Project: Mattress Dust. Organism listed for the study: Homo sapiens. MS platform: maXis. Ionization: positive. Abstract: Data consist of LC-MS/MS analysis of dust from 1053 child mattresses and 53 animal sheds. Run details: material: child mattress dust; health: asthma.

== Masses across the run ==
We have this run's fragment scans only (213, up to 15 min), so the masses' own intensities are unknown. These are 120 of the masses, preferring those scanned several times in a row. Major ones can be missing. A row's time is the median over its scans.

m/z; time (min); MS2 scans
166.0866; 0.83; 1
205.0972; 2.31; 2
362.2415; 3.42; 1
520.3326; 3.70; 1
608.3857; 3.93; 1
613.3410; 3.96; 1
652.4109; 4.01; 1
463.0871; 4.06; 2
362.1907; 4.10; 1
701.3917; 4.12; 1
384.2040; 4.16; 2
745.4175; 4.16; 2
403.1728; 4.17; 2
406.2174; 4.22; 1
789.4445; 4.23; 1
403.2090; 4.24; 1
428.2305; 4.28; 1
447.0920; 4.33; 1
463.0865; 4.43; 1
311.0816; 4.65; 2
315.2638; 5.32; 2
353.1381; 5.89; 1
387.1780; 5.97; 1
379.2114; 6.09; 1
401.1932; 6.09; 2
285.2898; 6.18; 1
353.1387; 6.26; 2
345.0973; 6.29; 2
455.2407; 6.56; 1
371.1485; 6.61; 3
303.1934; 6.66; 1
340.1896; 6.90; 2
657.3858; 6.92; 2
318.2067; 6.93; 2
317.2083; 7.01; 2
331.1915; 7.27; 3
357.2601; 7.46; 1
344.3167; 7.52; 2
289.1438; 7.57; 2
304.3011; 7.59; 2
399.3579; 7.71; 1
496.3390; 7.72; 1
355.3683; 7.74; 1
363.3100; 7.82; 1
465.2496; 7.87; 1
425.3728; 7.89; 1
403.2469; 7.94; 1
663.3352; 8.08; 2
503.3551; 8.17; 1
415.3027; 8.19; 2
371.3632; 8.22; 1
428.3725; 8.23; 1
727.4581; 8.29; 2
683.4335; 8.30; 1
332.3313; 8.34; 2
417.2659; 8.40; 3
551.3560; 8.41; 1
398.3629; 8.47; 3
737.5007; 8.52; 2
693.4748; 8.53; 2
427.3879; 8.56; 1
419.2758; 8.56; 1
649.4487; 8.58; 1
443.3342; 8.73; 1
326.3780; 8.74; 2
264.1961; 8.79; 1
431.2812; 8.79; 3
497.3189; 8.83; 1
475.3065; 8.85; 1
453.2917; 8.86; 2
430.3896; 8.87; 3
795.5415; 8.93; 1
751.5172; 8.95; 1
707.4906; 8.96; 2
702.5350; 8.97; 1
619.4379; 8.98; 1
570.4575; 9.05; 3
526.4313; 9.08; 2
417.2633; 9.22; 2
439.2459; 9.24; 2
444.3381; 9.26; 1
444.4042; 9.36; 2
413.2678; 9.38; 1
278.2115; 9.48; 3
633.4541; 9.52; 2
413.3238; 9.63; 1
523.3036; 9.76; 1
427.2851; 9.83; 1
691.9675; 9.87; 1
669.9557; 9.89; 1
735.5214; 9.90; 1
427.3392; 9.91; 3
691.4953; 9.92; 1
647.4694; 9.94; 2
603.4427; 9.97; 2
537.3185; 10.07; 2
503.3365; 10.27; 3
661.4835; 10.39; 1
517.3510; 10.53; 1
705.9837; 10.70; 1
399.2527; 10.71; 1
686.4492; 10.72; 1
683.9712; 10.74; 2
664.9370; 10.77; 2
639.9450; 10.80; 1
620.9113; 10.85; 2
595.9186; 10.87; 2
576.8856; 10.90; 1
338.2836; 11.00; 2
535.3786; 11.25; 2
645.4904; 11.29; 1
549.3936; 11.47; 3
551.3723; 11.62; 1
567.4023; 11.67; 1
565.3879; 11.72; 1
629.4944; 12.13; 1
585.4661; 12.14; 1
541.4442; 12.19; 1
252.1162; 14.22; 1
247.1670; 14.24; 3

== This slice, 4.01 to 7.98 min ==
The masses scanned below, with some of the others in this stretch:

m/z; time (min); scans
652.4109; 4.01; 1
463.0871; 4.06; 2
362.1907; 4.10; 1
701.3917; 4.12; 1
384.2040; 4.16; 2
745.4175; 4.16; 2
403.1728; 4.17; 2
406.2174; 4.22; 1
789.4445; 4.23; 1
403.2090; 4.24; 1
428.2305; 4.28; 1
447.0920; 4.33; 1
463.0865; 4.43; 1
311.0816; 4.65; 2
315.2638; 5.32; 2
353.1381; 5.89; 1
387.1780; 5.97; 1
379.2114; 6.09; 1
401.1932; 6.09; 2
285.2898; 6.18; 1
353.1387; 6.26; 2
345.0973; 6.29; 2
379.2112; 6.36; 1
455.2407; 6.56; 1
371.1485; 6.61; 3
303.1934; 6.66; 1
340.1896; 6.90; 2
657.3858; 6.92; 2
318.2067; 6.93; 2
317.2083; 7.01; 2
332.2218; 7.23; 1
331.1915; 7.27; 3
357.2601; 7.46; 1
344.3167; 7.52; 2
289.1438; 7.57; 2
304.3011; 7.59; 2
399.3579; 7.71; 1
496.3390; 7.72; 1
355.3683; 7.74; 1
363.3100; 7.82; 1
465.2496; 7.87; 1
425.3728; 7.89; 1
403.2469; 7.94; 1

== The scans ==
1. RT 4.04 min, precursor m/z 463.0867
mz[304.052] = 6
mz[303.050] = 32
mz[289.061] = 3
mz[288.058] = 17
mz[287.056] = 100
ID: Ion formula C21H19O12+; adduct and structure open. Likely class: Flavonoids.
Ranked candidates:
- O=C(O)C1OC(Oc2cc3c(O)cc(O)cc3[o+]c2-c2ccc(O)c(O)c2)C(O)C(O)C1O as [M]+: 0.10
- O=C(O)C1OC(Oc2cc(O)c3cc(O)c(-c4ccc(O)c(O)c4)[o+]c3c2)C(O)C(O)C1O as [M]+: 0.05
- Luteolin 7-glucuronide, O=C(O)C1OC(Oc2cc(O)c3c(=O)cc(-c4ccc(O)c(O)c4)oc3c2)C(O)C(O)C1O as [M+H]+: 0.04
- other: 0.81
Assigned peaks:
- 287.056 C15H11O6+
- 303.050 C15H11O7+

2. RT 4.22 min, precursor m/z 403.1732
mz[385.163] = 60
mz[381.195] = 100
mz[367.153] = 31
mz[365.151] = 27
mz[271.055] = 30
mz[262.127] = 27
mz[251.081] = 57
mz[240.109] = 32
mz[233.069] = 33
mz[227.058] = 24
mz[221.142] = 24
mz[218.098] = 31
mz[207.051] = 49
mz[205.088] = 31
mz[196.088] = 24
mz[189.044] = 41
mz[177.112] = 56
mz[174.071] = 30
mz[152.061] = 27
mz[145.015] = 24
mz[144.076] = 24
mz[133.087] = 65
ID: Ion formula probably C20H28NaO7+. This scan alone may not settle the call.

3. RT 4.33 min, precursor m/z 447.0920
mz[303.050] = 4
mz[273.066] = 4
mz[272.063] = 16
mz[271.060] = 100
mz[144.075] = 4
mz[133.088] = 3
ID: [M+H]+ of C21H18O11; probably apigenin-7-O-glucuronide, O=C(O)C1OC(Oc2cc(O)c3c(=O)cc(-c4ccc(O)cc4)oc3c2)C(O)C(O)C1O or a near isomer. Likely class: Flavonoids.
Ranked candidates for C21H18O11 [M+H]+:
- apigenin-7-O-glucuronide, O=C(O)C1OC(Oc2cc(O)c3c(=O)cc(-c4ccc(O)cc4)oc3c2)C(O)C(O)C1O: 0.18
- baicalin, O=C(O)C1OC(Oc2cc3oc(-c4ccccc4)cc(=O)c3c(O)c2O)C(O)C(O)C1O: 0.08
- other: 0.74
Assigned peaks:
- 271.060 C15H11O5+

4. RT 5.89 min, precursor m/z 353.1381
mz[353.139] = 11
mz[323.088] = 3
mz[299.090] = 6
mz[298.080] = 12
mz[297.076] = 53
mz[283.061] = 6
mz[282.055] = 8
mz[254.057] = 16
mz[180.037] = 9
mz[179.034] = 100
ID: Ion formula C21H21O5+; adduct and structure open.
Ranked candidates for C21H20O5 [M+H]+:
- COc1cc(O)c2c(=O)c(-c3ccc(O)cc3)coc2c1CC=C(C)C: 0.06
- COc1cc(O)c(CC=C(C)C)c2c1C(=O)C(=Cc1ccc(O)cc1)O2: 0.05
- other: 0.89
Assigned peaks:
- 179.034 C9H7O4+
- 283.061 C16H11O5+ (C5H10 lost)
- 297.076 C17H13O5+ (C4H8 lost)
- 299.090 C17H15O5+ (C4H6 lost)
- 353.139 precursor

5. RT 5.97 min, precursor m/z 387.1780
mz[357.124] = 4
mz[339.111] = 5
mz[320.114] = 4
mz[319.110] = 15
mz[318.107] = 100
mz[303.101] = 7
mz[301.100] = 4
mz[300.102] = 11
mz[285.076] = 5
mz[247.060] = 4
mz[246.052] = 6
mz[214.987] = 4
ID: Ion formula probably C20H28NaO6+.
Assigned peaks:
- 285.076 C14H14NaO5+

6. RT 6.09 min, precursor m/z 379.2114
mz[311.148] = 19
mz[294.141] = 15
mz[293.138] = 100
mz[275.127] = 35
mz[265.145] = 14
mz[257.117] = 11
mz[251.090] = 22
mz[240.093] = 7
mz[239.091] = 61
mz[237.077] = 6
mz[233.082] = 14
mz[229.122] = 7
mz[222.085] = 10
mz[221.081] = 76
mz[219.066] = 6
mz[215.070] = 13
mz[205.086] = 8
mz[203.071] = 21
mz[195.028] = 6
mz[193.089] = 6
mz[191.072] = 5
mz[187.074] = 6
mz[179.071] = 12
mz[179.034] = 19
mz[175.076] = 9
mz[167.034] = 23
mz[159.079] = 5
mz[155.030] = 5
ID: Ion C21H31O6+, likely [M+H]+ of C21H30O6; structure open.
Assigned peaks:
- 159.079 C11H11O+
- 167.034 C8H7O4+
- 175.076 C11H11O2+
- 179.034 C9H7O4+
- 179.071 C10H11O3+
- 187.074 C12H11O2+
- 191.072 C11H11O3+
- 195.028 C9H7O5+
- 203.071 C12H11O3+
- 205.086 C12H13O3+
- 219.066 C12H11O4+
- 221.081 C12H13O4+
- 229.122 C15H17O2+
- 233.082 C13H13O4+
- 237.077 C12H13O5+
- 239.091 C12H15O5+
- 251.090 C13H15O5+
- 265.145 C15H21O4+
- 275.127 C16H19O4+
- 293.138 C16H21O5+ (C5H10O lost)
- 311.148 C16H23O6+ (C5H8 lost)

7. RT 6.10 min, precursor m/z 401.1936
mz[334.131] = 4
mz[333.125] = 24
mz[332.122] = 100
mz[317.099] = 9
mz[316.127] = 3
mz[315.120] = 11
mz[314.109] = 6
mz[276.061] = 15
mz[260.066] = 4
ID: Comes out with scan 6, and the two masses fit one molecule, C21H30O6, as [M+H]+ there and [M+Na]+ here. The ion is then C21H30NaO6+.
Assigned peaks:
- 317.099 C15H18NaO6+ (C6H12 lost)

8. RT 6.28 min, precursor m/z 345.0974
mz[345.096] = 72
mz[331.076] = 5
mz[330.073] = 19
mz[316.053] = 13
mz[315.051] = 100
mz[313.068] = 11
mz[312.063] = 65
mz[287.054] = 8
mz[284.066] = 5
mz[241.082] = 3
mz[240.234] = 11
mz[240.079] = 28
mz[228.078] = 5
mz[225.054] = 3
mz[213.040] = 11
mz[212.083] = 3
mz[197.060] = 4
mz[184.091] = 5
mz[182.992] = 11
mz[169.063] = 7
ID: Level 3: C18H16O7 | [M+H]+ | Nevadensin or isomer | COc1ccc(-c2cc(=O)c3c(O)c(OC)c(O)c(OC)c3o2)cc1.
Assigned peaks:
- 197.060 C13H9O2+
- 213.040 C9H9O6+
- 287.054 C15H11O6+ (C3H6O lost)
- 315.051 C16H11O7+ (C2H6 lost)
- 345.096 precursor

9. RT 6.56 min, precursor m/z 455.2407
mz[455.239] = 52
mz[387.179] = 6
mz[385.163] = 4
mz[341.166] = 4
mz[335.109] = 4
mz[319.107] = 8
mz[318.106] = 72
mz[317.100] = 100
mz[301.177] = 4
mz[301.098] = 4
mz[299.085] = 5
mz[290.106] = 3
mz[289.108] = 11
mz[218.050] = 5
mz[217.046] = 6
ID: Ion formula probably C25H36NaO6+.
Assigned peaks:
- 217.046 C10H10NaO4+
- 299.085 C15H16NaO5+
- 455.239 precursor

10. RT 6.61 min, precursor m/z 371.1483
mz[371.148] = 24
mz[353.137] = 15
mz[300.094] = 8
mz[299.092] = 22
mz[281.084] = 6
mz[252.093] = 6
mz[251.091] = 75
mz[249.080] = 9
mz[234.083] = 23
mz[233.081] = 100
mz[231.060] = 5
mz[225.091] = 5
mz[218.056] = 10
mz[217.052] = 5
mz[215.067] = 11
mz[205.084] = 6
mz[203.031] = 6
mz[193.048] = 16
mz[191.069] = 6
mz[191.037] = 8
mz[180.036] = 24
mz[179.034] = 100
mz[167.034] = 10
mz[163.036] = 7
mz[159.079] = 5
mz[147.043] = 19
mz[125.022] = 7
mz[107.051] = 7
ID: Ion C21H23O6+, likely [M+H]+ of C21H22O6; structure open.
Assigned peaks:
- 107.051 C7H7O+
- 125.022 C6H5O3+
- 147.043 C9H7O2+
- 159.079 C11H11O+
- 167.034 C8H7O4+
- 179.034 C9H7O4+
- 191.069 C11H11O3+
- 193.048 C10H9O4+
- 205.084 C12H13O3+
- 217.052 C12H9O4+
- 225.091 C15H13O2+
- 233.081 C13H13O4+
- 251.091 C13H15O5+
- 299.092 C17H15O5+ (C4H8O lost)
- 353.137 C21H21O5+ (H2O lost)
- 371.148 precursor

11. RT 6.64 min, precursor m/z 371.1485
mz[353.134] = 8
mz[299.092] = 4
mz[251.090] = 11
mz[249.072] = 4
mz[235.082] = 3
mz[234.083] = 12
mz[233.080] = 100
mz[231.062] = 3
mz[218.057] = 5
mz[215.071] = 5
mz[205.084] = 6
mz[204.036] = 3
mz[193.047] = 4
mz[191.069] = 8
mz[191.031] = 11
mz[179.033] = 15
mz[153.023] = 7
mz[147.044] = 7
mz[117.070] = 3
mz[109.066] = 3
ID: Ion C21H23O6+, likely [M+H]+ of C21H22O6; structure open.
Assigned peaks:
- 147.044 C9H7O2+
- 179.033 C9H7O4+
- 191.069 C11H11O3+
- 205.084 C12H13O3+
- 215.071 C13H11O3+
- 233.080 C13H13O4+
- 251.090 C13H15O5+
- 299.092 C17H15O5+ (C4H8O lost)

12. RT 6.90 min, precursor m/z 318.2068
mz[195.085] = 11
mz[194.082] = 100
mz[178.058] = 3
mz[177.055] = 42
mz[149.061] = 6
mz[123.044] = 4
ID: Ion formula C19H28NO3+; adduct and structure open.
Assigned peaks:
- 149.061 C9H9O2+
- 177.055 C10H9O3+
- 194.082 C10H12NO3+

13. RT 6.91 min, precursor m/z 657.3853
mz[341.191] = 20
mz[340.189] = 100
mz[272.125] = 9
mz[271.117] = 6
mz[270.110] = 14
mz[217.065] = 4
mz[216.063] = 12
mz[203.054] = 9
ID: Candidate ion formulas, none certain: C34H57O12+ 0.15.

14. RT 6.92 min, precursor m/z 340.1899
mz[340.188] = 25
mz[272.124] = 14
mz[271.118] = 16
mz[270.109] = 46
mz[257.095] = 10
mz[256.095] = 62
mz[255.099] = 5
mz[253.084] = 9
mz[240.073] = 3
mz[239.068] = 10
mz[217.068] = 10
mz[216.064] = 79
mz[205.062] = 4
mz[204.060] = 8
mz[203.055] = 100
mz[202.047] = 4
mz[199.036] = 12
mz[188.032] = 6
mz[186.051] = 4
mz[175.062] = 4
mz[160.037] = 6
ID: Ion formula C19H27NNaO3+; adduct and structure open. This ion alone may not settle the call.
Assigned peaks:
- 160.037 C7H7NNaO2+
- 186.051 C9H9NNaO2+
- 188.032 C8H7NNaO3+
- 199.036 C10H8NaO3+
- 239.068 C13H12NaO3+
- 253.084 C14H14NaO3+ (C5H13N lost)
- 255.099 C14H16NaO3+ (C5H11N lost)
- 256.095 C13H15NNaO3+ (C6H12 lost)
- 270.109 C14H17NNaO3+ (C5H10 lost)
- 272.124 C14H19NNaO3+ (C5H8 lost)
- 340.188 precursor

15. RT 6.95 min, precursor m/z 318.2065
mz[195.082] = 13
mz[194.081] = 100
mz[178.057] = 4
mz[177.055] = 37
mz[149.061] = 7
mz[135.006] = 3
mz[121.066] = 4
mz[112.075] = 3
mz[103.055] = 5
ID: Ion formula C19H28NO3+; adduct and structure open.
Assigned peaks:
- 103.055 C8H7+
- 121.066 C8H9O+
- 149.061 C9H9O2+
- 177.055 C10H9O3+
- 194.081 C10H12NO3+

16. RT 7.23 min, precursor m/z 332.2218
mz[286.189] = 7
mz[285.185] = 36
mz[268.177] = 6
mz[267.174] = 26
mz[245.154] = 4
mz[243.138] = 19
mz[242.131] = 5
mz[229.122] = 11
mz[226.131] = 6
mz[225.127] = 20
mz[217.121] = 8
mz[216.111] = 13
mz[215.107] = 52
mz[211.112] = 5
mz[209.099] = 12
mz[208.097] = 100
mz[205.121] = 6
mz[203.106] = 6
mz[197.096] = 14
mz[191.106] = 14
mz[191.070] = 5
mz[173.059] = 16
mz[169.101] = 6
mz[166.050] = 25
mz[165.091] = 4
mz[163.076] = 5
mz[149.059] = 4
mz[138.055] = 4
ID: Ion formula probably C20H30NO3+.
Assigned peaks:
- 138.055 C7H8NO2+
- 149.059 C9H9O2+
- 163.076 C10H11O2+
- 166.050 C8H8NO3+
- 169.101 C13H13+
- 173.059 C11H9O2+
- 191.070 C11H11O3+
- 191.106 C12H15O2+
- 203.106 C13H15O2+
- 205.121 C13H17O2+
- 208.097 C11H14NO3+
- 215.107 C14H15O2+
- 217.121 C14H17O2+
- 229.122 C15H17O2+
- 243.138 C16H19O2+ (C4H11NO lost)
- 267.174 C19H23O+
- 285.185 C19H25O2+ (CH5NO lost)

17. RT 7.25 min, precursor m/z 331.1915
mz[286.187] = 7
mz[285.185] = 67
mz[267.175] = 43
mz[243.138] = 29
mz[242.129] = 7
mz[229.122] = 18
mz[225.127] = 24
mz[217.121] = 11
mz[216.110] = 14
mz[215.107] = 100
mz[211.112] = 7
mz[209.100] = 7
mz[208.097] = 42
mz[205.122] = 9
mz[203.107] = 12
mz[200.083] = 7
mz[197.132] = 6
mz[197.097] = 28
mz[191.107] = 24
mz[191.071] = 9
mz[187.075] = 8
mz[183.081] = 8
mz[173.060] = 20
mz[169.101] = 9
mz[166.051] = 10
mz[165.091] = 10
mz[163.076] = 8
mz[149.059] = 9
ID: Tentative: carnosol (C20H26O4, [M+H]+), CC(C)c1cc2c(c(O)c1O)C13CCCC(C)(C)C1CC2OC3=O, or a close isomer. (Lipids and lipid-like molecules > Prenol lipids).
Assigned peaks:
- 149.059 C9H9O2+
- 165.091 C10H13O2+
- 169.101 C13H13+
- 173.060 C11H9O2+
- 183.081 C13H11O+
- 187.075 C12H11O2+
- 191.107 C12H15O2+
- 197.097 C14H13O+
- 197.132 C15H17+
- 203.107 C13H15O2+
- 205.122 C13H17O2+
- 211.112 C15H15O+
- 215.107 C14H15O2+
- 217.121 C14H17O2+
- 225.127 C16H17O+
- 229.122 C15H17O2+
- 243.138 C16H19O2+ (C4H8O2 lost)
- 267.175 C19H23O+ (CH2O2 + H2O lost)
- 285.185 C19H25O2+ (CH2O2 lost)

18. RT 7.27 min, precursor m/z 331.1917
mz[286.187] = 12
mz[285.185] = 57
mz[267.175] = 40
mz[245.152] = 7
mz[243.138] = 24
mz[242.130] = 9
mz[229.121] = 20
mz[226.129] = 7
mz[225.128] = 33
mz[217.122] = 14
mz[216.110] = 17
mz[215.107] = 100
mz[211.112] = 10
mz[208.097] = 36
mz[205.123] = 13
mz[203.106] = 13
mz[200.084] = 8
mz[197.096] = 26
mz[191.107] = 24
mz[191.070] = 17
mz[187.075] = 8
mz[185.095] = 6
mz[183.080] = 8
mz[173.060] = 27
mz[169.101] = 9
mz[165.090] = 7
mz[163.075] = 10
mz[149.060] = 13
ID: [M+H]+ of C20H26O4. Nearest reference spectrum carnosol, CC(C)c1cc2c(c(O)c1O)C13CCCC(C)(C)C1CC2OC3=O; the fit is partial, so an isomer is as likely.
Assigned peaks:
- 149.060 C9H9O2+
- 165.090 C10H13O2+
- 169.101 C13H13+
- 173.060 C11H9O2+
- 183.080 C13H11O+
- 187.075 C12H11O2+
- 191.107 C12H15O2+
- 197.096 C14H13O+
- 203.106 C13H15O2+
- 205.123 C13H17O2+
- 211.112 C15H15O+
- 215.107 C14H15O2+
- 217.122 C14H17O2+
- 225.128 C16H17O+
- 229.121 C15H17O2+
- 243.138 C16H19O2+ (C4H8O2 lost)
- 245.152 C16H21O2+ (C4H6O2 lost)
- 267.175 C19H23O+ (CH2O2 + H2O lost)
- 285.185 C19H25O2+ (CH2O2 lost)

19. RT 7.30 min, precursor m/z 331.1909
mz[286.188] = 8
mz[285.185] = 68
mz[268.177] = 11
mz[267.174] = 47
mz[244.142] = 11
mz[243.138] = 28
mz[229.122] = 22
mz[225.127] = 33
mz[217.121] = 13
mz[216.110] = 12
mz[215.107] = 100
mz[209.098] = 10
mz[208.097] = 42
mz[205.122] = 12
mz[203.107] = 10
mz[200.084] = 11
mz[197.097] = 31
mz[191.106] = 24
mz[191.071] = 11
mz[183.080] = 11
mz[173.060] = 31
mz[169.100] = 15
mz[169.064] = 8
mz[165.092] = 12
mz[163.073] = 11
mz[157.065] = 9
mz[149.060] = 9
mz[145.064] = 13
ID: [M+H]+ of C20H26O4. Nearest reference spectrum carnosol, CC(C)c1cc2c(c(O)c1O)C13CCCC(C)(C)C1CC2OC3=O; the fit is partial, so an isomer is as likely.
Assigned peaks:
- 145.064 C10H9O+
- 149.060 C9H9O2+
- 157.065 C11H9O+
- 165.092 C10H13O2+
- 169.064 C12H9O+
- 169.100 C13H13+
- 173.060 C11H9O2+
- 183.080 C13H11O+
- 191.106 C12H15O2+
- 197.097 C14H13O+
- 203.107 C13H15O2+
- 205.122 C13H17O2+
- 215.107 C14H15O2+
- 217.121 C14H17O2+
- 225.127 C16H17O+
- 229.122 C15H17O2+
- 243.138 C16H19O2+ (C4H8O2 lost)
- 267.174 C19H23O+ (CH2O2 + H2O lost)
- 285.185 C19H25O2+ (CH2O2 lost)

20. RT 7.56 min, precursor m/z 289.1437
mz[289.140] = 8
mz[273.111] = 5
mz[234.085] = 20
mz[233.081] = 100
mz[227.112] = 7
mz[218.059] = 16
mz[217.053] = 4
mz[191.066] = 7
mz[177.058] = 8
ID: Ion formula probably C17H21O4+. This scan alone may not settle the call.
Ranked candidates for C17H20O4 [M+H]+:
- 2,6-dimethoxy-5-methyl-3-(3-methylbut-2-enyl)chromen-4-one, COc1ccc2oc(OC)c(CC=C(C)C)c(=O)c2c1C: 0.09
- CC(C)=CCc1c(O)cc2oc(C(C)C)cc(=O)c2c1O: 0.05
- other: 0.86
Assigned peaks:
- 233.081 C13H13O4+ (C4H8 lost)
- 273.111 C16H17O4+ (CH4 lost)
- 289.140 precursor

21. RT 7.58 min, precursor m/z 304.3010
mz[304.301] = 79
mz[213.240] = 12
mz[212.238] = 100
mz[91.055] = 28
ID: Benzododecinium, CCCCCCCCCCCC[N+](C)(C)Cc1ccccc1 or a close isomer (C21H38N, [M]+). Likely class: Benzene and substituted derivatives.
Assigned peaks:
- 91.055 C7H7+
- 212.238 C14H30N+ (C7H8 lost)
- 304.301 precursor

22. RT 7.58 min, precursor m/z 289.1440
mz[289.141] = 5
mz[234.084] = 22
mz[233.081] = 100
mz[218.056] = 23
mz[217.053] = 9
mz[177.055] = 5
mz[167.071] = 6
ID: Ion formula C17H21O4+; adduct and structure open.
Ranked candidates for C17H20O4 [M+H]+:
- 2,6-dimethoxy-5-methyl-3-(3-methylbut-2-enyl)chromen-4-one, COc1ccc2oc(OC)c(CC=C(C)C)c(=O)c2c1C: 0.11
- CC(C)=CCc1c(O)cc2oc(C(C)C)cc(=O)c2c1O: 0.06
- other: 0.83
Assigned peaks:
- 167.071 C9H11O3+
- 177.055 C10H9O3+
- 233.081 C13H13O4+ (C4H8 lost)
- 289.141 precursor

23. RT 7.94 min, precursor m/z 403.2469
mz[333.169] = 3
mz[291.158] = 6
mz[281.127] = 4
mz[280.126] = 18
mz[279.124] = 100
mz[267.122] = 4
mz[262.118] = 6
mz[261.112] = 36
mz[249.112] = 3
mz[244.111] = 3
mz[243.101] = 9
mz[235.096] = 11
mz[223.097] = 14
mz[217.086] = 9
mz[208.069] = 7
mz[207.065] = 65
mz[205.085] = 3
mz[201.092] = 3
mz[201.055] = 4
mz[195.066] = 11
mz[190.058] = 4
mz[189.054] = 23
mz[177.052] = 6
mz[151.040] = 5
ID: Ion C24H35O5+, likely [M+H]+ of C24H34O5; structure open.
Assigned peaks:
- 151.040 C8H7O3+
- 189.054 C11H9O3+
- 195.066 C10H11O4+
- 201.055 C12H9O3+
- 207.065 C11H11O4+
- 217.086 C13H13O3+
- 223.097 C12H15O4+
- 235.096 C13H15O4+
- 243.101 C15H15O3+
- 261.112 C15H17O4+
- 279.124 C15H19O5+
- 291.158 C17H23O4+

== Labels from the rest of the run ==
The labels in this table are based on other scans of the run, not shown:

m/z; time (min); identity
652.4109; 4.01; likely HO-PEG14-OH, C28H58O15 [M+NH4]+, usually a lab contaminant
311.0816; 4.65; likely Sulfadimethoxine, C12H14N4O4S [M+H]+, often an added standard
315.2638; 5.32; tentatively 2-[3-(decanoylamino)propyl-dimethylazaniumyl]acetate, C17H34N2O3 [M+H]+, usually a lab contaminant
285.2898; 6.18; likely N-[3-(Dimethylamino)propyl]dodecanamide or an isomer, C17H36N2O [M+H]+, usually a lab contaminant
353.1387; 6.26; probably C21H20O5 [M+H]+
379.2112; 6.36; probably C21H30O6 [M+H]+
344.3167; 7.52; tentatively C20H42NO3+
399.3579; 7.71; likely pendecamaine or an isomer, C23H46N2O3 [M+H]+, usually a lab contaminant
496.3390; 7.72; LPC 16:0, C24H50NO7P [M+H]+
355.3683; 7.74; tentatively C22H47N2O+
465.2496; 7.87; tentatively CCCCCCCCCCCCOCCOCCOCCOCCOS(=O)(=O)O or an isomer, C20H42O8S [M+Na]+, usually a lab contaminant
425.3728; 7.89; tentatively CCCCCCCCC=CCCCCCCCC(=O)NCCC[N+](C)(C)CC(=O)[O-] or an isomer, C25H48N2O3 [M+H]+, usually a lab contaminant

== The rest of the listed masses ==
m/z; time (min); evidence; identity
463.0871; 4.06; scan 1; C21H19O12+
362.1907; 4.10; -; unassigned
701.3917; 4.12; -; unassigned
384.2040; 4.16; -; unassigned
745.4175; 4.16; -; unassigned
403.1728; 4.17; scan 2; tentatively C20H28NaO7+
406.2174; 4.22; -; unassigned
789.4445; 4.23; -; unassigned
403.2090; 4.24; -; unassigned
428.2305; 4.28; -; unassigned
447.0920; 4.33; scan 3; likely apigenin-7-O-glucuronide or an isomer, C21H18O11 [M+H]+
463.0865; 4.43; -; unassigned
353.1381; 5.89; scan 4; C21H21O5+
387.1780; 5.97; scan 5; tentatively C20H28NaO6+
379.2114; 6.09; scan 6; probably C21H30O6 [M+H]+
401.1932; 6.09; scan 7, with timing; probably [M+Na]+ of the molecule that gives 379.2114 (C21H30O6)
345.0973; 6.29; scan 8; tentatively Nevadensin or an isomer, C18H16O7 [M+H]+
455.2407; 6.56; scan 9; tentatively C25H36NaO6+
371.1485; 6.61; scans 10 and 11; probably C21H22O6 [M+H]+
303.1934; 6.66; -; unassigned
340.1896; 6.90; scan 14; probably C19H27NNaO3+
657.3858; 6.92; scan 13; unassigned
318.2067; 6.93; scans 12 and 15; C19H28NO3+
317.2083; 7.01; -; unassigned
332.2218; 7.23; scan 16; tentatively C20H30NO3+
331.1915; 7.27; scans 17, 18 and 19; tentatively carnosol or an isomer, C20H26O4 [M+H]+
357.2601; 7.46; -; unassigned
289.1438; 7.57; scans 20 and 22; tentatively C17H21O4+
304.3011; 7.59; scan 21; Benzododecinium or an isomer, C21H38N [M]+, usually a lab contaminant
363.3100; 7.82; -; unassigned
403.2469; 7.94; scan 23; probably C24H34O5 [M+H]+

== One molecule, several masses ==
- At 6.09 min, 2 masses probably come from one molecule, C21H30O6: 379.2114 [M+H]+ and 401.1932 [M+Na]+.